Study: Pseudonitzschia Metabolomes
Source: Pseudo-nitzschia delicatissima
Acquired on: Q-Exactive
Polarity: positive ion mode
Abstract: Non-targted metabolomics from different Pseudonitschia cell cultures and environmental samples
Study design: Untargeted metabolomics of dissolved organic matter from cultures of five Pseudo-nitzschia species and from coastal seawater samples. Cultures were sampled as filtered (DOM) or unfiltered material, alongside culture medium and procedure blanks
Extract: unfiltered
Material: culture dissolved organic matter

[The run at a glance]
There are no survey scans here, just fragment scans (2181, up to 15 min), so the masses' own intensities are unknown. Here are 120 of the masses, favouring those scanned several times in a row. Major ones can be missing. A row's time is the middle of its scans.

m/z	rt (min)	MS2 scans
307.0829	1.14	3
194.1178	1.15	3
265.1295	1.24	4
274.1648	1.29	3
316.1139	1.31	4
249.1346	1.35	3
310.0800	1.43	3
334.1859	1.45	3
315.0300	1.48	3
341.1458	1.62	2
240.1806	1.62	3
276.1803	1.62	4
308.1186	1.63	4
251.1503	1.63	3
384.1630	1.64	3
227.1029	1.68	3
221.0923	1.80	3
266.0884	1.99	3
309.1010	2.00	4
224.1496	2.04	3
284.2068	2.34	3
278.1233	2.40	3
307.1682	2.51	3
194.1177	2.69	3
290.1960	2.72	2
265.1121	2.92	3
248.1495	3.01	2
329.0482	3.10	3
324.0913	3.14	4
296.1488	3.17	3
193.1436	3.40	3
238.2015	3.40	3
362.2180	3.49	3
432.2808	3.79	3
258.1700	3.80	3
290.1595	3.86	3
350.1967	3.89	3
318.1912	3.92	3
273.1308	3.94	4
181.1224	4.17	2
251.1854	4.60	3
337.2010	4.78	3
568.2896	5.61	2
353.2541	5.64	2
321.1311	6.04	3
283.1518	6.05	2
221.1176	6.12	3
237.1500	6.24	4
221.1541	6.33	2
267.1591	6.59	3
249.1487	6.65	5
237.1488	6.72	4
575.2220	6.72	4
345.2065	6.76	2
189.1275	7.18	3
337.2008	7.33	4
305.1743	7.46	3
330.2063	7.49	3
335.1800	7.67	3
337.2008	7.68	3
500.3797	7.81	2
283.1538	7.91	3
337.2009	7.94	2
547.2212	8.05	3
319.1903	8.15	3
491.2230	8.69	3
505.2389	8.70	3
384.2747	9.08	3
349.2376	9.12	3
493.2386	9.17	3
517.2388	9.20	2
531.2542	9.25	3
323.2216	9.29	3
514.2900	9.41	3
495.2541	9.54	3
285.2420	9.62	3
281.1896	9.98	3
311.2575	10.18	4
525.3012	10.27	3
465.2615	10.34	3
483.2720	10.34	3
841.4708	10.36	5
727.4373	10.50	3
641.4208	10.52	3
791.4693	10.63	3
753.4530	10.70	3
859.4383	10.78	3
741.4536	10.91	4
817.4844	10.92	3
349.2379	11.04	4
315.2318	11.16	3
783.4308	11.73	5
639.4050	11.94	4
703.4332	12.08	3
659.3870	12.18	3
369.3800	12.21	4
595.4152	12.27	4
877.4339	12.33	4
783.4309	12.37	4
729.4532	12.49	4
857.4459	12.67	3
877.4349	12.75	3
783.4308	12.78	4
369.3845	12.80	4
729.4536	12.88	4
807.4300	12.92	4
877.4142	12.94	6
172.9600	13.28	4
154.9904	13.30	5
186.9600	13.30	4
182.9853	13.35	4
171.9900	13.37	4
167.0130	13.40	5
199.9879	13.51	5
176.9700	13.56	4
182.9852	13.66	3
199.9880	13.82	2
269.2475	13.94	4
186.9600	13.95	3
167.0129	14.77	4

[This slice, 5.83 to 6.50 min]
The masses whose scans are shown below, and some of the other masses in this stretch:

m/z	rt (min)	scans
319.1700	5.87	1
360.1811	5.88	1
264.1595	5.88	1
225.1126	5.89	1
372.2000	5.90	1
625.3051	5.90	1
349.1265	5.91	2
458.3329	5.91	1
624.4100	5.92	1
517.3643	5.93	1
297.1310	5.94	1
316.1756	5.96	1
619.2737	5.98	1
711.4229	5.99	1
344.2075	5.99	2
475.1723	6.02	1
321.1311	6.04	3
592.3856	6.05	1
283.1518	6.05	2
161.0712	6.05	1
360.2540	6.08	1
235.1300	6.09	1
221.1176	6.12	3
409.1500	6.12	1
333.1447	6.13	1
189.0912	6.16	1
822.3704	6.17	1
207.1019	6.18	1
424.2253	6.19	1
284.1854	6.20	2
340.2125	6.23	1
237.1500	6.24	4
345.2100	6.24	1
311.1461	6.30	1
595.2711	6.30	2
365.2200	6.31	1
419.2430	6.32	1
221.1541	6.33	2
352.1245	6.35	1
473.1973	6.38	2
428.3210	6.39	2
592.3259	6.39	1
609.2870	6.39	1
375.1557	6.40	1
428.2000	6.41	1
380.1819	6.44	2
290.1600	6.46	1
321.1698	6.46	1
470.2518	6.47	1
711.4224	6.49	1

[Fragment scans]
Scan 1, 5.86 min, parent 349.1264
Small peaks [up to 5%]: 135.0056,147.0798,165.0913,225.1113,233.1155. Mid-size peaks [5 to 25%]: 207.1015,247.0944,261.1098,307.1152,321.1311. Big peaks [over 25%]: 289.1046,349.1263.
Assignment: C16H22NaO7+; most likely C16H22O7 as [M+Na]+. No structure assigned. (p = 0.98).
Peak assignments: 349.1263 = C16H22NaO7+ (precursor) | 321.1311 = C15H22NaO6+ loss of CO | 307.1152 = C14H20NaO6+ loss of C2H2O | 289.1046 = C14H18NaO5+ loss of C2H4O2 | 261.1098 = C13H18NaO4+ loss of C3H4O3 | 247.0944 = C12H16NaO4+ | 233.1155 = C12H18NaO3+ | 207.1015 = C12H15O3+ | 165.0913 = C10H13O2+ | 135.0056 = C5H4NaO3+

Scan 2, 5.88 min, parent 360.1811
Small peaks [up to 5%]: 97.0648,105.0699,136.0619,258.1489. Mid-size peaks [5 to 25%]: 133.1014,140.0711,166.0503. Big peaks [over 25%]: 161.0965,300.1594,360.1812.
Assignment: C20H26NO5+; most likely C20H25NO5 as [M+H]+. No structure assigned. (p = 0.74).
Peak assignments: 360.1812 = C20H26NO5+ (precursor) | 300.1594 = C18H22NO3+ loss of C2H4O2 | 258.1489 = C16H20NO2+ | 166.0503 = C8H8NO3+ | 161.0965 = C11H13O+ | 140.0711 = C7H10NO2+ | 133.1014 = C10H13+

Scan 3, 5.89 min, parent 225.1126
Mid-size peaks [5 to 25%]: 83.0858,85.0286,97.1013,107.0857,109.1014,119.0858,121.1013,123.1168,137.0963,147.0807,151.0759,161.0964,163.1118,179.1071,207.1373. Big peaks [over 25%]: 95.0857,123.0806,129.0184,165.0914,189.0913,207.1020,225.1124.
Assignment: Ion formula C12H17O4+; adduct and structure open. (p = 1.00).
Peak assignments: 225.1124 = C12H17O4+ (precursor) | 207.1020 = C12H15O3+ loss of H2O | 189.0913 = C12H13O2+ loss of 2 H2O | 179.1071 = C11H15O2+ loss of CH2O2 | 165.0914 = C10H13O2+ loss of C2H4O2 | 163.1118 = C11H15O+ loss of CH2O3 | 161.0964 = C11H13O+ loss of CH2O2 + H2O | 151.0759 = C9H11O2+ loss of C3H6O2 | 147.0807 = C10H11O+ loss of C2H6O3 | 137.0963 = C9H13O+ loss of C3H4O3 | 129.0184 = C5H5O4+ loss of C7H12 | 123.1168 = C9H15+ | 123.0806 = C8H11O+ | 121.1013 = C9H13+ | 119.0858 = C9H11+ | 109.1014 = C8H13+ | 107.0857 = C8H11+ | 97.1013 = C7H13+ | 95.0857 = C7H11+ | 85.0286 = C4H5O2+ | 83.0858 = C6H11+

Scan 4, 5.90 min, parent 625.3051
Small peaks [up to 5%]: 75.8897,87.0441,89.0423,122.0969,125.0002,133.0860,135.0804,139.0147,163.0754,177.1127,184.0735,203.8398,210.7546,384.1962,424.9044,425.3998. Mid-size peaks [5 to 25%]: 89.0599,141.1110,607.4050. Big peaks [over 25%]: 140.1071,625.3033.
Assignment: Ion formula C26H50NaO15+; adduct and structure open. Another ion of the same compound would help confirm this.

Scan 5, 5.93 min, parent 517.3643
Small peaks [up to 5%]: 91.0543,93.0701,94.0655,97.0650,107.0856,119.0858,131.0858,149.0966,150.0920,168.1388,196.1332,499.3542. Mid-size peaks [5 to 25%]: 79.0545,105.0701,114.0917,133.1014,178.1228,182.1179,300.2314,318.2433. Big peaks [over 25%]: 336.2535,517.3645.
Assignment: Ion formula C30H49N2O5+; adduct and structure open. (p = 0.99).
Peak assignments: 517.3645 = C30H49N2O5+ (precursor) | 499.3542 = C30H47N2O4+ loss of H2O | 336.2535 = C20H34NO3+ | 318.2433 = C20H32NO2+ | 196.1332 = C11H18NO2+ | 182.1179 = C10H16NO2+ | 178.1228 = C11H16NO+ | 168.1388 = C10H18NO+ | 150.0920 = C9H12NO+ | 133.1014 = C10H13+ | 131.0858 = C10H11+ | 119.0858 = C9H11+ | 114.0917 = C6H12NO+ | 107.0856 = C8H11+ | 105.0701 = C8H9+ | 93.0701 = C7H9+ | 91.0543 = C7H7+ | 79.0545 = C6H7+

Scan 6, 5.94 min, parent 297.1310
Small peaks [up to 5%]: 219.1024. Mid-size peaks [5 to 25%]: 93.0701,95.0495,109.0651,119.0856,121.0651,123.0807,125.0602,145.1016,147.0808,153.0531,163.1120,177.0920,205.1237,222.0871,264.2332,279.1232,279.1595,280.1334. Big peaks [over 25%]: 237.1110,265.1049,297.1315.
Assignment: Neutral losses: CH4O to 265.1049, C2H4O2 to 237.1110. Small ions: 145.1016 C11H13+, 125.0602 C7H9O2+, 123.0807 C8H11O+, 121.0651 C8H9O+, 119.0856 C9H11+, 109.0651 C7H9O+, 95.0495 C6H7O+, 93.0701 C7H9+.

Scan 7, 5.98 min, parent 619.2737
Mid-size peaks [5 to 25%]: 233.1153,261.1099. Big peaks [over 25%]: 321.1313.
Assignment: Ion formula C30H44NaO12+; adduct and structure open. (p = 0.91).
Peak assignments: 321.1313 = C15H22NaO6+ | 261.1099 = C13H18NaO4+ | 233.1153 = C12H18NaO3+

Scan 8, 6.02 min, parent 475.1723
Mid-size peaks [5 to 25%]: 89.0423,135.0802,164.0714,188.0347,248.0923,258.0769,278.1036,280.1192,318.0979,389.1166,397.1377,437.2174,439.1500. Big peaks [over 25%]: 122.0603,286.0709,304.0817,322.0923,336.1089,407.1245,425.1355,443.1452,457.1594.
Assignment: C23H27N2O9+; most likely C23H26N2O9 as [M+H]+. No structure assigned. (p = 0.92).
Peak assignments: 457.1594 = C23H25N2O8+ loss of H2O | 443.1452 = C22H23N2O8+ loss of CH4O | 439.1500 = C23H23N2O7+ loss of 2 H2O | 425.1355 = C22H21N2O7+ | 407.1245 = C22H19N2O6+ | 336.1089 = C16H18NO7+ | 322.0923 = C15H16NO7+ | 318.0979 = C16H16NO6+ | 304.0817 = C15H14NO6+ | 286.0709 = C15H12NO5+ | 280.1192 = C14H18NO5+ | 278.1036 = C14H16NO5+ | 258.0769 = C14H12NO4+ | 248.0923 = C13H14NO4+ | 188.0347 = C10H6NO3+ | 164.0714 = C9H10NO2+ | 135.0802 = C9H11O+ | 122.0603 = C7H8NO+

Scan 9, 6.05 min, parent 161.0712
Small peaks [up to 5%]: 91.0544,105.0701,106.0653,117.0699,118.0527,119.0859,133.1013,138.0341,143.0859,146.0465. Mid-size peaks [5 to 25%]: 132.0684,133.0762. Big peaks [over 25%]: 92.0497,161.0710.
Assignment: C9H9N2O+; most likely C9H8N2O as [M+H]+. No structure assigned. (p = 0.95).
Peak assignments: 161.0710 = C9H9N2O+ (precursor) | 133.0762 = C8H9N2+ loss of CO | 132.0684 = C8H8N2+• | 118.0527 = C7H6N2+• | 106.0653 = C7H8N+ loss of C2HNO | 105.0701 = C8H9+ loss of CN2O | 92.0497 = C6H6N+ loss of C3H3NO | 91.0544 = C7H7+ loss of C2H2N2O

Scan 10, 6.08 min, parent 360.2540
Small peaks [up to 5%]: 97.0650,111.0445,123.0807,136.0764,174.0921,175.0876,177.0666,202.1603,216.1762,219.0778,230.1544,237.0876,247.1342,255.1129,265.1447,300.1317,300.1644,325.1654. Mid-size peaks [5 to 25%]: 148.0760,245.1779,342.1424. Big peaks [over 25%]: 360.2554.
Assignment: Best ion formula, uncertain: C22H34NO3+. (p = 0.80).
Peak assignments: 360.2554 = C22H34NO3+ (precursor) | 245.1779 = C16H23NO+• | 230.1544 = C15H20NO+ | 174.0921 = C11H12NO+ | 148.0760 = C9H10NO+ | 136.0764 = C8H10NO+ | 123.0807 = C8H11O+ | 111.0445 = C6H7O2+ | 97.0650 = C6H9O+

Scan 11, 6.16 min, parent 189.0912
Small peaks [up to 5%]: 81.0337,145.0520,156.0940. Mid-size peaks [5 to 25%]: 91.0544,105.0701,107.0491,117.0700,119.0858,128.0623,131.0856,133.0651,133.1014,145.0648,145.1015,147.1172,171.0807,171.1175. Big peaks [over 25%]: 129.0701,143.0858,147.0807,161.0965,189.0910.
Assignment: Ion formula C12H13O2+; adduct and structure open. (p = 1.00).
Peak assignments: 189.0910 = C12H13O2+ (precursor) | 171.0807 = C12H11O+ loss of H2O | 161.0965 = C11H13O+ loss of CO | 147.0807 = C10H11O+ loss of C2H2O | 145.1015 = C11H13+ loss of CO2 | 145.0648 = C10H9O+ loss of C2H4O | 143.0858 = C11H11+ loss of CH2O2 | 133.1014 = C10H13+ loss of C2O2 | 133.0651 = C9H9O+ loss of C3H4O | 131.0856 = C10H11+ loss of C2H2O2 | 129.0701 = C10H9+ loss of C2H4O2 | 128.0623 = C10H8+• | 119.0858 = C9H11+ loss of C3H2O2 | 117.0700 = C9H9+ loss of C3H4O2 | 107.0491 = C7H7O+ loss of C5H6O | 105.0701 = C8H9+ loss of C4H4O2 | 91.0544 = C7H7+ loss of C5H6O2

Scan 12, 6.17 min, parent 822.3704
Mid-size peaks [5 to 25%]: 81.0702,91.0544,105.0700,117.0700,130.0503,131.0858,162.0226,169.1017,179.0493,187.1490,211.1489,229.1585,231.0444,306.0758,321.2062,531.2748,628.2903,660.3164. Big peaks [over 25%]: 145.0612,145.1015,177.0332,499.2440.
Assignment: Neutral losses: C6H10O5 to 660.3164. Small ions: 169.1017 C13H13+, 145.1015 C11H13+, 145.0612 C5H9N2O3+, 131.0858 C10H11+, 130.0503 C5H8NO3+, 117.0700 C9H9+, 105.0700 C8H9+, 91.0544 C7H7+, 81.0702 C6H9+.

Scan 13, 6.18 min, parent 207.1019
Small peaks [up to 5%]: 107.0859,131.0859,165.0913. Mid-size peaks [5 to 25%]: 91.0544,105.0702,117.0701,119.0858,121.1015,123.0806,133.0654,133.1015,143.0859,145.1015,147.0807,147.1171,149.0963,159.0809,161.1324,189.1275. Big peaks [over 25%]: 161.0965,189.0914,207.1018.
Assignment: Level 3: related to the [M+H]+ ion of Terrecyclic Acid, C=C1C(=O)CC2C3CCC(C(=O)O)C12CC3(C)C, with -C3H6 (-42.0470 Da). Formula C12H14O3, [M+H]+. The scaffold is a hypothesis.
Peak assignments: 207.1018 = C12H15O3+ (precursor) | 189.0914 = C12H13O2+ loss of H2O | 165.0913 = C10H13O2+ loss of C2H2O | 161.0965 = C11H13O+ loss of CH2O2 | 147.0807 = C10H11O+ loss of C2H4O2 | 145.1015 = C11H13+ loss of CH2O3 | 143.0859 = C11H11+ loss of CH2O2 + H2O | 133.1015 = C10H13+ loss of C2H2O3 | 133.0654 = C9H9O+ loss of C3H6O2 | 131.0859 = C10H11+ loss of C2H4O3 | 123.0806 = C8H11O+ loss of C4H4O2 | 121.1015 = C9H13+ loss of C3H2O3 | 119.0858 = C9H11+ loss of C3H4O3 | 117.0701 = C9H9+ loss of C3H6O3 | 107.0859 = C8H11+ | 105.0702 = C8H9+ | 91.0544 = C7H7+

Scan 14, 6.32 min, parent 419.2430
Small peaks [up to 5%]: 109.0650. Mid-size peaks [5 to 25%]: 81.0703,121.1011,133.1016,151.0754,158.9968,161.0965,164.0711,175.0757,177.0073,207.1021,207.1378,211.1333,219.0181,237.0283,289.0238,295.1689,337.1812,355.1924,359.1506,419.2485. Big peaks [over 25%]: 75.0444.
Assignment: Best ion formula, uncertain: C24H35O6+. (p = 0.84).
Peak assignments: 337.1812 = C22H25O3+ | 211.1333 = C12H19O3+ | 207.1378 = C13H19O2+ | 207.1021 = C12H15O3+ | 175.0757 = C11H11O2+ | 161.0965 = C11H13O+ | 151.0754 = C9H11O2+ | 133.1016 = C10H13+ | 121.1011 = C9H13+ | 81.0703 = C6H9+ | 75.0444 = C3H7O2+

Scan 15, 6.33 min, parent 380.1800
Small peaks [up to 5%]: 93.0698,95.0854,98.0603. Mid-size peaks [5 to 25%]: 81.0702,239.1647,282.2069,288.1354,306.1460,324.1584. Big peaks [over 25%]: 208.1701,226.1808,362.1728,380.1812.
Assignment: Candidate ion formulas, none certain: C16H27N3NaO6+, score 0.13. Small ions: 81.0702 C6H9+.

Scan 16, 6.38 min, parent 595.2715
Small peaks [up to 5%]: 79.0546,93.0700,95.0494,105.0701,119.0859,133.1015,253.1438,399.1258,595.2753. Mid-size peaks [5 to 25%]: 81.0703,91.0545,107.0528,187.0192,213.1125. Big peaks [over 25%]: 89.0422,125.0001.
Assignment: Candidate ion formulas, none certain: C32H44NaO7S+, score 0.11. Small ions: 91.0545 C7H7+, 81.0703 C6H9+.

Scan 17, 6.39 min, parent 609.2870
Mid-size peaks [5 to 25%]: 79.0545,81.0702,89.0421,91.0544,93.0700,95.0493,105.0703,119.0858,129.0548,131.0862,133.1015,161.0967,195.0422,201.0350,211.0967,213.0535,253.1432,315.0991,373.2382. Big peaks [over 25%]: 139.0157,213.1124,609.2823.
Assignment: Small ions: 133.1015 C10H13+, 131.0862 C10H11+, 129.0548 C6H9O3+, 119.0858 C9H11+, 105.0703 C8H9+, 95.0493 C6H7O+, 93.0700 C7H9+, 91.0544 C7H7+, 81.0702 C6H9+, 79.0545 C6H7+.

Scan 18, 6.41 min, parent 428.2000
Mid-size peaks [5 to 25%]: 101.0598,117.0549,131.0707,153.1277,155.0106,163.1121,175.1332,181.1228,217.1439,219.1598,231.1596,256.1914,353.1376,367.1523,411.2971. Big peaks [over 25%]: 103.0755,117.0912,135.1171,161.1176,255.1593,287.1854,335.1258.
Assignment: Small ions: 163.1121 C11H15O+, 161.1176 C8H17O3+, 153.1277 C10H17O+, 135.1171 C10H15+, 131.0707 C6H11O3+, 117.0912 C6H13O2+, 117.0549 C5H9O3+, 103.0755 C5H11O2+, 101.0598 C5H9O2+.

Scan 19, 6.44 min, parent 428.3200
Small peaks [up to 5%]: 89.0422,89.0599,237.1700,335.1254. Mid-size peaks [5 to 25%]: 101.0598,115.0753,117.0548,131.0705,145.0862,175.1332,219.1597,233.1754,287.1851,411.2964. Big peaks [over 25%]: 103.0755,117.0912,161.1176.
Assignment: C20H46NO8+; most likely C20H42O8 as [M+NH4]+. No structure assigned. (p = 0.97). Likely class: Glycerolipids.
Peak assignments: 411.2964 = C20H43O8+ loss of NH3 | 237.1700 = C11H25O5+ | 233.1754 = C12H25O4+ | 219.1597 = C11H23O4+ | 175.1332 = C9H19O3+ | 161.1176 = C8H17O3+ | 145.0862 = C7H13O3+ | 131.0705 = C6H11O3+ | 117.0912 = C6H13O2+ | 117.0548 = C5H9O3+ | 115.0753 = C6H11O2+ | 103.0755 = C5H11O2+ | 101.0598 = C5H9O2+ | 89.0599 = C4H9O2+

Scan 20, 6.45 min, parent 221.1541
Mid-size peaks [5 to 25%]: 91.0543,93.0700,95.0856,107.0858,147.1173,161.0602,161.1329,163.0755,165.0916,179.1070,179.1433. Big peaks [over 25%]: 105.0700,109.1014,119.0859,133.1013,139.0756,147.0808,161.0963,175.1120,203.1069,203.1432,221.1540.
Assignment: Ion formula C14H21O2+; adduct and structure open. (p = 1.00).
Peak assignments: 221.1540 = C14H21O2+ (precursor) | 203.1432 = C14H19O+ loss of H2O | 179.1433 = C12H19O+ loss of C2H2O | 179.1070 = C11H15O2+ loss of C3H6 | 175.1120 = C12H15O+ loss of C2H6O | 165.0916 = C10H13O2+ loss of C4H8 | 163.0755 = C10H11O2+ loss of C4H10 | 161.1329 = C12H17+ loss of C2H4O2 | 161.0963 = C11H13O+ loss of C3H8O | 147.1173 = C11H15+ loss of C3H6O2 | 147.0808 = C10H11O+ loss of C4H10O | 139.0756 = C8H11O2+ loss of C6H10 | 133.1013 = C10H13+ loss of C4H8O2 | 119.0859 = C9H11+ | 109.1014 = C8H13+ | 107.0858 = C8H11+ | 105.0700 = C8H9+ | 95.0856 = C7H11+ | 93.0700 = C7H9+ | 91.0543 = C7H7+

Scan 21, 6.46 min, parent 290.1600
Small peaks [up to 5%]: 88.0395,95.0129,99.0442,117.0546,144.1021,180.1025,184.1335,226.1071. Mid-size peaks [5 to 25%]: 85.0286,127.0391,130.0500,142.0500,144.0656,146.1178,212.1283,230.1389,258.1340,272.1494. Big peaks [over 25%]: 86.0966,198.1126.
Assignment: C13H24NO6+; most likely C13H23NO6 as [M+H]+. No structure assigned. (p = 0.99). Likely class: Carboxylic acids and derivatives.
Peak assignments: 272.1494 = C13H22NO5+ loss of H2O | 258.1340 = C12H20NO5+ loss of CH4O | 230.1389 = C11H20NO4+ loss of C2H4O2 | 226.1071 = C11H16NO4+ | 212.1283 = C11H18NO3+ loss of C2H6O3 | 198.1126 = C10H16NO3+ loss of C3H8O3 | 184.1335 = C10H18NO2+ | 146.1178 = C7H16NO2+ | 144.1021 = C7H14NO2+ | 144.0656 = C6H10NO3+ | 142.0500 = C6H8NO3+ | 130.0500 = C5H8NO3+ | 127.0391 = C6H7O3+ | 99.0442 = C5H7O2+ | 86.0966 = C5H12N+ | 85.0286 = C4H5O2+

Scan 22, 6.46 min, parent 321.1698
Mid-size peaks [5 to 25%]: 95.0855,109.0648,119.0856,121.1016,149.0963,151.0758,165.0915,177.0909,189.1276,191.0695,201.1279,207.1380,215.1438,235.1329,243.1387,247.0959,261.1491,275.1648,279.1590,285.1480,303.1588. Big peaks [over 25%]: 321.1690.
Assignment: Ion formula C18H25O5+; adduct and structure open. (p = 0.98).
Peak assignments: 321.1690 = C18H25O5+ (precursor) | 303.1588 = C18H23O4+ loss of H2O | 285.1480 = C18H21O3+ loss of 2 H2O | 279.1590 = C16H23O4+ loss of C2H2O | 275.1648 = C17H23O3+ loss of CH2O2 | 261.1491 = C16H21O3+ loss of C2H4O2 | 247.0959 = C14H15O4+ loss of C4H10O | 243.1387 = C16H19O2+ loss of C2H6O3 | 235.1329 = C14H19O3+ loss of C4H6O2 | 215.1438 = C15H19O+ | 207.1380 = C13H19O2+ | 201.1279 = C14H17O+ | 191.0695 = C11H11O3+ | 189.1276 = C13H17O+ | 177.0909 = C11H13O2+ | 165.0915 = C10H13O2+ | 151.0758 = C9H11O2+ | 149.0963 = C10H13O+ | 121.1016 = C9H13+ | 119.0856 = C9H11+ | 109.0648 = C7H9O+ | 95.0855 = C7H11+

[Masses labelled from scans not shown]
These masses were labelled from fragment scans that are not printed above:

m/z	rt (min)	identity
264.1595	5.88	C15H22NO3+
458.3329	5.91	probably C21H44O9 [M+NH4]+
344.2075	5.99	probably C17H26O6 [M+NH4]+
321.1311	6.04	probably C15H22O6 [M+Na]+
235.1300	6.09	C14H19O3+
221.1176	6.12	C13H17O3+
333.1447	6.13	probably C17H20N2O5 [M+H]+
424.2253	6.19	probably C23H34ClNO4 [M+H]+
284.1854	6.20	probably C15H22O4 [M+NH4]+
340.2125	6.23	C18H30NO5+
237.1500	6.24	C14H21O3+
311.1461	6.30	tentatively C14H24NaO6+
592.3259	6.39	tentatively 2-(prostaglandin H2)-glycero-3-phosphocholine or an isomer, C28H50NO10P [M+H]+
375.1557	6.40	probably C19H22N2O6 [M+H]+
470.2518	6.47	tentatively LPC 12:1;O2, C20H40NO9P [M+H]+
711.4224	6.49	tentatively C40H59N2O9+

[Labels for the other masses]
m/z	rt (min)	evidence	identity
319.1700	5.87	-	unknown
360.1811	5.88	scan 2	probably C20H25NO5 [M+H]+
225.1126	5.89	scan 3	C12H17O4+
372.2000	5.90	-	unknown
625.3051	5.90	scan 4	probably C26H50NaO15+
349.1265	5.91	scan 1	probably C16H22O7 [M+Na]+
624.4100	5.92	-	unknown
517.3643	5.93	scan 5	C30H49N2O5+
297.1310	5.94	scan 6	unknown
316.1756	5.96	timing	probably [M+NH4]+ of the molecule that gives 321.1311 (C15H22O6)
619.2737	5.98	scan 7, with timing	probably [2M+Na]+ of the molecule that gives 321.1311 (C15H22O6)
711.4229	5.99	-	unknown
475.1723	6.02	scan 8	probably C23H26N2O9 [M+H]+
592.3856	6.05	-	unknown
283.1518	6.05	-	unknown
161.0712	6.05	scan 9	probably C9H8N2O [M+H]+
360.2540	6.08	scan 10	tentatively C22H34NO3+
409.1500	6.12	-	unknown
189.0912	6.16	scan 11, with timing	probably [M+H-H2O]+ of the molecule that gives 207.1019 (C12H14O3)
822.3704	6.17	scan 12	unknown
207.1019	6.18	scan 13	probably C12H14O3 [M+H]+
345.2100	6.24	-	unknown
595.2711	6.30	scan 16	unknown
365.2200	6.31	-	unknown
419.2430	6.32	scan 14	tentatively C24H35O6+
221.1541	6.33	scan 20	C14H21O2+
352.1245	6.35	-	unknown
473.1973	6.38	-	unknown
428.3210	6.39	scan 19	probably C20H42O8 [M+NH4]+
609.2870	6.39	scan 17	unknown
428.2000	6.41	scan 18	unknown
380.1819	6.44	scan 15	unknown
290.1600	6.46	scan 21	probably C13H23NO6 [M+H]+
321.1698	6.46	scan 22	C18H25O5+

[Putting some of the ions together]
- At 6.04 min, 3 masses probably come from one molecule, C15H22O6: 321.1311 [M+Na]+, 316.1756 [M+NH4]+ and 619.2737 [2M+Na]+.
- At 6.18 min, 2 masses probably come from one molecule, C12H14O3: 207.1019 [M+H]+ and 189.0912 [M+H-H2O]+.